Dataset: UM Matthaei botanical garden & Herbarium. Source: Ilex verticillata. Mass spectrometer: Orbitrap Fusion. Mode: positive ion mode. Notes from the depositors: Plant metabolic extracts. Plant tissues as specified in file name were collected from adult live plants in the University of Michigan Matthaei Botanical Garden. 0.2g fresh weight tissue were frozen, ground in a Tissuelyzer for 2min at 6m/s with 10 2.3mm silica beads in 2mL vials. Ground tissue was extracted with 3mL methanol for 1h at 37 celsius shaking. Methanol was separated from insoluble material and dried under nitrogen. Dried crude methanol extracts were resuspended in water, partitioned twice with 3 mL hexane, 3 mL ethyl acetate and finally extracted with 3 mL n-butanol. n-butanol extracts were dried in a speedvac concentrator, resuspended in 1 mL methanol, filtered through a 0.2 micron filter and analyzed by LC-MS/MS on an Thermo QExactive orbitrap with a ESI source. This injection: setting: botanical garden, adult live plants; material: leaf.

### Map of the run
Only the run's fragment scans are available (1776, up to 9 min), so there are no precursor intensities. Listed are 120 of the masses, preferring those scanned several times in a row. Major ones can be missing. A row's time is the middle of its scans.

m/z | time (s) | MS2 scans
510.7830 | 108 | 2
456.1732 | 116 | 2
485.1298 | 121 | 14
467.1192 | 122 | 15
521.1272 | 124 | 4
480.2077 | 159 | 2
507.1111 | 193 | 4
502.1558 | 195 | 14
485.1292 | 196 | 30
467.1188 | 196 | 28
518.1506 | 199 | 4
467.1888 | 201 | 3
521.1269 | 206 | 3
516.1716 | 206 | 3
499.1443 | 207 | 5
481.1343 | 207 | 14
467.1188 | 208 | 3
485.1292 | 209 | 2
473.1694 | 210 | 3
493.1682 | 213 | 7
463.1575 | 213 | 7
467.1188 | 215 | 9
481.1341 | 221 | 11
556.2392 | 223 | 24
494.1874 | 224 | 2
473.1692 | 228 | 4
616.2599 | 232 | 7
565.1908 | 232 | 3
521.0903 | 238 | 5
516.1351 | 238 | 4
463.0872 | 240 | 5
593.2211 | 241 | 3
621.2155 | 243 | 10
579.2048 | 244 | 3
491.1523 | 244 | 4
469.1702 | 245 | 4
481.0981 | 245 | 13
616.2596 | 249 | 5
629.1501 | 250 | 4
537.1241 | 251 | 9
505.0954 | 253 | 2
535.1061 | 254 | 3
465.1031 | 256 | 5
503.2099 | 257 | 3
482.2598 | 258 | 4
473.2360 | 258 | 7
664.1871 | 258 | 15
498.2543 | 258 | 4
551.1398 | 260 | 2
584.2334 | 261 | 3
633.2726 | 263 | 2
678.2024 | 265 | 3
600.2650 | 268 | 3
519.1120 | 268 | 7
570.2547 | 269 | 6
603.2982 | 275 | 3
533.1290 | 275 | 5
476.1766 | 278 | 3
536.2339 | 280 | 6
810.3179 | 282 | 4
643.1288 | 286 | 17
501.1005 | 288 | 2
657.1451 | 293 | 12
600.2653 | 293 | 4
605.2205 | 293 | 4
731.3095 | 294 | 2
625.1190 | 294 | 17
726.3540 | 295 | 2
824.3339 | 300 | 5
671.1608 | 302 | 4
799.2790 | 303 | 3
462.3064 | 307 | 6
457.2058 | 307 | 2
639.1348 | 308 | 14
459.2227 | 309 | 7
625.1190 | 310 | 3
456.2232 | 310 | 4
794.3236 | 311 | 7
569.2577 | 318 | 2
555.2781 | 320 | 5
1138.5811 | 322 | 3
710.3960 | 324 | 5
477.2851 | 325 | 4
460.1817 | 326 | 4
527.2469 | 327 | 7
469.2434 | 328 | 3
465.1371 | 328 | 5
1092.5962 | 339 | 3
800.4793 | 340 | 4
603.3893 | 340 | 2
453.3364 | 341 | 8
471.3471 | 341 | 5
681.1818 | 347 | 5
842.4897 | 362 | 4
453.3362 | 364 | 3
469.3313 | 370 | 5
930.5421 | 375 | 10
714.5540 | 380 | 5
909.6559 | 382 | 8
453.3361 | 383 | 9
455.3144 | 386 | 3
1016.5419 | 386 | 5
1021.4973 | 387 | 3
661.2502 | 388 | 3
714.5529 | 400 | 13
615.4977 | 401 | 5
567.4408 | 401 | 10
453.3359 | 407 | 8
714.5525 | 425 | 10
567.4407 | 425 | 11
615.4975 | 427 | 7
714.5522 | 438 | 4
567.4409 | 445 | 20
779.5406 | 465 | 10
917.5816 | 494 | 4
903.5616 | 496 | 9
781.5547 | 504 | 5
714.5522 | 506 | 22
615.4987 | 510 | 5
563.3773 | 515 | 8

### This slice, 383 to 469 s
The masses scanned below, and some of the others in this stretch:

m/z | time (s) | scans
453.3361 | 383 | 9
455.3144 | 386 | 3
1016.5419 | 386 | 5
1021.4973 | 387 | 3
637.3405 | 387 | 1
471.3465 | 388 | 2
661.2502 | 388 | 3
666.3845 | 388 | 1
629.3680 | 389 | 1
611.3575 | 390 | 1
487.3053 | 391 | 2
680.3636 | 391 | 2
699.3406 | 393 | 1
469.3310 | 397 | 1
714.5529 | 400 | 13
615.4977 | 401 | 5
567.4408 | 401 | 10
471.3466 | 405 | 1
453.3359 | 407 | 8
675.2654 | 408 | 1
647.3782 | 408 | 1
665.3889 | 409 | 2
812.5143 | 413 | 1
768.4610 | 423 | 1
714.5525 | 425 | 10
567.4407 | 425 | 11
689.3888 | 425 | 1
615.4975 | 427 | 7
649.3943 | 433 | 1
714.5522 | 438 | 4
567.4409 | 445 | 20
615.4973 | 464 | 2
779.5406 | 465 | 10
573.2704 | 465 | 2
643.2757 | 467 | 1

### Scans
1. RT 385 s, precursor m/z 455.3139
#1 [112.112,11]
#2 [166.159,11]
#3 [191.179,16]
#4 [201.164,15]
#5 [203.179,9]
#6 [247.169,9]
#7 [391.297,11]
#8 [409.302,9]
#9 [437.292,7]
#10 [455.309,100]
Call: Neutral losses: CH2O2 + H2O to 391.297. Small ions: 166.159 C11H20N+, 112.112 C7H14N+.

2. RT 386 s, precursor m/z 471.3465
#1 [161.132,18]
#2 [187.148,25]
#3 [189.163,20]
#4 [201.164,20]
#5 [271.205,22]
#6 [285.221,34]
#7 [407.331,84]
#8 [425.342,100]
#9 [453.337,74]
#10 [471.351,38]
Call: The ion is C30H47O4+. (p = 1.00).
Peak assignments:
- 161.132 C12H17+
- 187.148 C14H19+
- 189.163 C14H21+
- 201.164 C15H21+
- 271.205 C19H27O+
- 285.221 C20H29O+
- 407.331 C29H43O+ loss of CH2O2 + H2O
- 425.342 C29H45O2+ loss of CH2O2
- 453.337 C30H45O3+ loss of H2O
- 471.351 C30H47O4+ precursor

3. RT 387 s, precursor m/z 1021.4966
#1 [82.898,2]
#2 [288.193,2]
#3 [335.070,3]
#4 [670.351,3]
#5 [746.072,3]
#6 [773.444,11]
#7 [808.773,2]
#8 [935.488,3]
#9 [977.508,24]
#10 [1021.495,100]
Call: Ion formula probably C50H78NaO20+. (p = 0.57).
Peak assignments:
- 670.351 C32H55NaO13+•
- 977.508 C49H78NaO18+ loss of CO2
- 1021.495 C50H78NaO20+ precursor

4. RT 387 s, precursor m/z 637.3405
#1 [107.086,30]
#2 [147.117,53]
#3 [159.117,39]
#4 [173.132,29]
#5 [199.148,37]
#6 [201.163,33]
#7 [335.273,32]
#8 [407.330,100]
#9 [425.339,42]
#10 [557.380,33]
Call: Small ions: 173.132 C13H17+, 159.117 C12H15+, 147.117 C11H15+, 107.086 C8H11+.

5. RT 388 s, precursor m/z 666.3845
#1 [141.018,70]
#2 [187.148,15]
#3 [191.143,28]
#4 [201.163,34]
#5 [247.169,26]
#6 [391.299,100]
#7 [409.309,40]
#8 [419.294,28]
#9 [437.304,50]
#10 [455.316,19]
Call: Likely formula C35H52O11 ([M+NH4]+, ion C35H56NO11+). (p = 0.77).
Peak assignments:
- 141.018 C6H5O4+
- 187.148 C14H19+
- 191.143 C13H19O+
- 201.163 C15H21+
- 247.169 C16H23O2+
- 391.299 C28H39O+
- 409.309 C28H41O2+
- 437.304 C29H41O3+
- 455.316 C29H43O4+

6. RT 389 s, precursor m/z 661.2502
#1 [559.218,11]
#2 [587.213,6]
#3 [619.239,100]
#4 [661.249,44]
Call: Neutral losses: C2H2O to 619.239. Candidate ion formulas, none certain: C34H37N4O10+ 0.19.

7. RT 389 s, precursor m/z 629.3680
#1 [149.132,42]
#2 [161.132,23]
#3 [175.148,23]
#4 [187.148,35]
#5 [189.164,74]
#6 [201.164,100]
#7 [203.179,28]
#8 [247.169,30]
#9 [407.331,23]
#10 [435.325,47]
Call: The ion is C36H53O9+. (p = 0.97).
Peak assignments:
- 149.132 C11H17+
- 161.132 C12H17+
- 175.148 C13H19+
- 187.148 C14H19+
- 189.164 C14H21+
- 201.164 C15H21+
- 203.179 C15H23+
- 247.169 C16H23O2+
- 407.331 C29H43O+
- 435.325 C30H43O2+

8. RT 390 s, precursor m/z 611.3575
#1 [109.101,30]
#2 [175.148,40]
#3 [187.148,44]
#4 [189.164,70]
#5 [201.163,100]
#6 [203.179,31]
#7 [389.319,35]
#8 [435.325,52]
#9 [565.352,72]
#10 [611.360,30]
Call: The ion is C36H51O8+. (p = 0.95).
Peak assignments:
- 109.101 C8H13+
- 175.148 C13H19+
- 187.148 C14H19+
- 189.164 C14H21+
- 201.163 C15H21+
- 203.179 C15H23+
- 389.319 C29H41+
- 435.325 C30H43O2+
- 565.352 C35H49O6+ loss of CH2O2
- 611.360 C36H51O8+ precursor

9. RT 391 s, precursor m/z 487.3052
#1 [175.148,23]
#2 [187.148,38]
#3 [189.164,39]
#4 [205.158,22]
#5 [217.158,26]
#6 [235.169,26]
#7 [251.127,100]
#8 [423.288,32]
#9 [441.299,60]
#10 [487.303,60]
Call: The ion is C29H43O6+. (p = 1.00).
Peak assignments:
- 175.148 C13H19+
- 187.148 C14H19+
- 189.164 C14H21+
- 205.158 C14H21O+
- 217.158 C15H21O+
- 235.169 C15H23O2+
- 251.127 C14H19O4+
- 423.288 C28H39O3+ loss of CH2O2 + H2O
- 441.299 C28H41O4+ loss of CH2O2
- 487.303 C29H43O6+ precursor

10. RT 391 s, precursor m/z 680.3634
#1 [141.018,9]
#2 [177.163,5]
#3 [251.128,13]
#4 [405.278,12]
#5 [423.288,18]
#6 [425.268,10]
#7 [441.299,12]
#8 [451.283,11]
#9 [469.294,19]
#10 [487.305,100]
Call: Likely formula C35H50O12 ([M+NH4]+, ion C35H54NO12+). (p = 0.97).
Peak assignments:
- 141.018 C6H5O4+
- 177.163 C13H21+
- 251.128 C14H19O4+
- 405.278 C28H37O2+
- 423.288 C28H39O3+
- 425.268 C27H37O4+
- 441.299 C28H41O4+
- 451.283 C29H39O4+
- 469.294 C29H41O5+
- 487.305 C29H43O6+

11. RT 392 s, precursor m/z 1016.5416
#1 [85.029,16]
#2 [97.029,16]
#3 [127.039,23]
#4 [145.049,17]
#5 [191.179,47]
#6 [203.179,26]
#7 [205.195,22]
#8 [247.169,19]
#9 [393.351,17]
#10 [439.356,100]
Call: Likely formula C50H78O20 ([M+NH4]+, ion C50H82NO20+). (p = 0.98). Likely class: Prenol lipids.
Peak assignments:
- 85.029 C4H5O2+
- 97.029 C5H5O2+
- 127.039 C6H7O3+
- 145.049 C6H9O4+
- 191.179 C14H23+
- 203.179 C15H23+
- 205.195 C15H25+
- 247.169 C16H23O2+
- 393.351 C29H45+
- 439.356 C30H47O2+

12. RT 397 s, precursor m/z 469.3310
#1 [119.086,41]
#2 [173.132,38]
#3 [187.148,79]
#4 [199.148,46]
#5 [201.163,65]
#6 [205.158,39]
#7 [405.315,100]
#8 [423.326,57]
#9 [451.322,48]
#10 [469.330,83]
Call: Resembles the [M+H-H2O]+ spectrum of Asiatic Acid (CC1CCC2(C(=O)O)CCC3(C)C(=CCC4C5(C)CC(O)C(O)C(C)(CO)C5CCC43C)C2C1C, m/z 471.3469); the precursor differs by -H2. Ion formula C30H45O4+. The formula is firmer than the structure.
Peak assignments:
- 119.086 C9H11+
- 173.132 C13H17+
- 187.148 C14H19+
- 199.148 C15H19+
- 201.163 C15H21+
- 205.158 C14H21O+
- 405.315 C29H41O+ loss of CH2O2 + H2O
- 423.326 C29H43O2+ loss of CH2O2
- 451.322 C30H43O3+ loss of H2O
- 469.330 C30H45O4+ precursor

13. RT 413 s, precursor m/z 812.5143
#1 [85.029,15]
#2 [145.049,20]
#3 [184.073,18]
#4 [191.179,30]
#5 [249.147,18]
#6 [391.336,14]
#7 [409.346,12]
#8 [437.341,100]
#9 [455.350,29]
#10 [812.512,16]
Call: Likely formula C43H70O13 ([M+NH4]+, ion C43H74NO13+). (p = 0.95).
Peak assignments:
- 85.029 C4H5O2+
- 145.049 C6H9O4+
- 191.179 C14H23+
- 391.336 C29H43+
- 409.346 C29H45O+
- 437.341 C30H45O2+
- 812.512 C43H74NO13+ precursor

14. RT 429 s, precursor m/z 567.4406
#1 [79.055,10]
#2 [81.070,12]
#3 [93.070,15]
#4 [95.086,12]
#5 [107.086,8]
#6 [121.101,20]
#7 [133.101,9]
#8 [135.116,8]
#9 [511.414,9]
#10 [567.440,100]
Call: Ion formula probably C37H59O4+.
Peak assignments:
- 79.055 C6H7+
- 81.070 C6H9+
- 93.070 C7H9+
- 95.086 C7H11+
- 107.086 C8H11+
- 121.101 C9H13+
- 133.101 C10H13+
- 135.116 C10H15+
- 511.414 C34H55O3+ loss of C3H4O
- 567.440 C37H59O4+ precursor

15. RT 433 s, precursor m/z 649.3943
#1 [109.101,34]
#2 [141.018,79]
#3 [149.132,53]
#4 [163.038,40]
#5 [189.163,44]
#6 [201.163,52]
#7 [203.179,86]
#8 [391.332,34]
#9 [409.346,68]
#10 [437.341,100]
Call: CC1(C)CCC2(C(=O)O)CCC3(C)C(=CCC4C5(C)CCC(OC6OC(C(=O)O)C(O)C(O)C6O)C(C)(CO)C5CCC43C)C2C1 or a close isomer (C36H56O10, [M+H]+). (p = 0.91). Likely class: Prenol lipids.
Peak assignments:
- 109.101 C8H13+
- 141.018 C6H5O4+
- 149.132 C11H17+
- 163.038 C9H7O3+
- 189.163 C14H21+
- 201.163 C15H21+
- 203.179 C15H23+
- 409.346 C29H45O+
- 437.341 C30H45O2+
Structure candidates for C36H56O10 [M+H]+, most likely first:
- CC1(C)CCC2(C(=O)O)CCC3(C)C(=CCC4C5(C)CCC(OC6OC(C(=O)O)C(O)C(O)C6O)C(C)(CO)C5CCC43C)C2C1: 0.48
- something else: 0.52

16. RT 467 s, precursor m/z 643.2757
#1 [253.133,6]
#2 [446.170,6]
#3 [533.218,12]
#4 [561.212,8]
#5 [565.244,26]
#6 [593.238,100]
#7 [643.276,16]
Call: Likely formula C35H38N4O8 ([M+H]+, ion C35H39N4O8+). (p = 0.98). Likely class: Tetrapyrroles and derivatives.
Peak assignments:
- 253.133 C16H17N2O+
- 446.170 C25H24N3O5+
- 561.212 C33H29N4O5+
- 565.244 C33H33N4O5+ loss of C2H6O3
- 593.238 C34H33N4O6+
- 643.276 C35H39N4O8+ precursor

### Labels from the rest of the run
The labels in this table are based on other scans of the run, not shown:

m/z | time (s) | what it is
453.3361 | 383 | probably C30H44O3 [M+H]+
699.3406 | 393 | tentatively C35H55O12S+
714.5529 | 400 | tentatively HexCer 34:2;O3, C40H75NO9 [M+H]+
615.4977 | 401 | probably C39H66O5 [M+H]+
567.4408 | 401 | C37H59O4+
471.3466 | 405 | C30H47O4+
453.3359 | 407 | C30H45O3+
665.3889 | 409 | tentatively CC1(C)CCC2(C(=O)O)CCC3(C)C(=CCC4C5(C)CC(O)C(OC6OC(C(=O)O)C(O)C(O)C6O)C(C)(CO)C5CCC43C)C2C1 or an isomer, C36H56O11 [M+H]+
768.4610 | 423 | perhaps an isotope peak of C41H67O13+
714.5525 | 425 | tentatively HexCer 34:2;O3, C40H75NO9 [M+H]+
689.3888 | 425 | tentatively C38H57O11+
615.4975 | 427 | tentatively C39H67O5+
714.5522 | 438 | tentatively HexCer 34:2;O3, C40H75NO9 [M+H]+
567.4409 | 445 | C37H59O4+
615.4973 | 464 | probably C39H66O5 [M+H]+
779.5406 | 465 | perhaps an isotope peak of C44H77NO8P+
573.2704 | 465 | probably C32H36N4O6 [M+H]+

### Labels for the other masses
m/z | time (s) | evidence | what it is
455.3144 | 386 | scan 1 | not assigned
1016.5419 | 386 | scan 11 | probably C50H78O20 [M+NH4]+
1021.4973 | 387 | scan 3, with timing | probably [M+Na]+ of the molecule that gives 1016.5419 (C50H78O20)
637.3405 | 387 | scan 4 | not assigned
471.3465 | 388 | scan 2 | C30H47O4+
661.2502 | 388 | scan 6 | not assigned
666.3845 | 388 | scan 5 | probably C35H52O11 [M+NH4]+
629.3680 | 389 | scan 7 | C36H53O9+
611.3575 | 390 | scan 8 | C36H51O8+
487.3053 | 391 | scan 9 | C29H43O6+
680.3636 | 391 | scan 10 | probably C35H50O12 [M+NH4]+
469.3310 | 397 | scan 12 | C30H45O4+
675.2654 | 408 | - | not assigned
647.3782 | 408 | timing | probably [M+H-H2O]+ of the molecule that gives 665.3889 (C36H56O11)
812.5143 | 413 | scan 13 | probably C43H70O13 [M+NH4]+
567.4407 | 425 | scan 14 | tentatively C37H59O4+
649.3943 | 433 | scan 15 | CC1(C)CCC2(C(=O)O)CCC3(C)C(=CCC4C5(C)CCC(OC6OC(C(=O)O)C(O)C(O)C6O)C(C)(CO)C5CCC43C)C2C1 or an isomer, C36H56O10 [M+H]+
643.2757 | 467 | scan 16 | probably C35H38N4O8 [M+H]+

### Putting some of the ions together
- At 386 s, 2 masses probably come from one molecule, C50H78O20: 1016.5419 [M+NH4]+ and 1021.4973 [M+Na]+.
- At 409 s, 2 masses probably come from one molecule, tentatively CC1(C)CCC2(C(=O)O)CCC3(C)C(=CCC4C5(C)CC(O)C(OC6OC(C(=O)O)C(O)C(O)C6O)C(C)(CO)C5CCC43C)C2C1 or an isomer (C36H56O11): 665.3889 [M+H]+ and 647.3782 [M+H-H2O]+.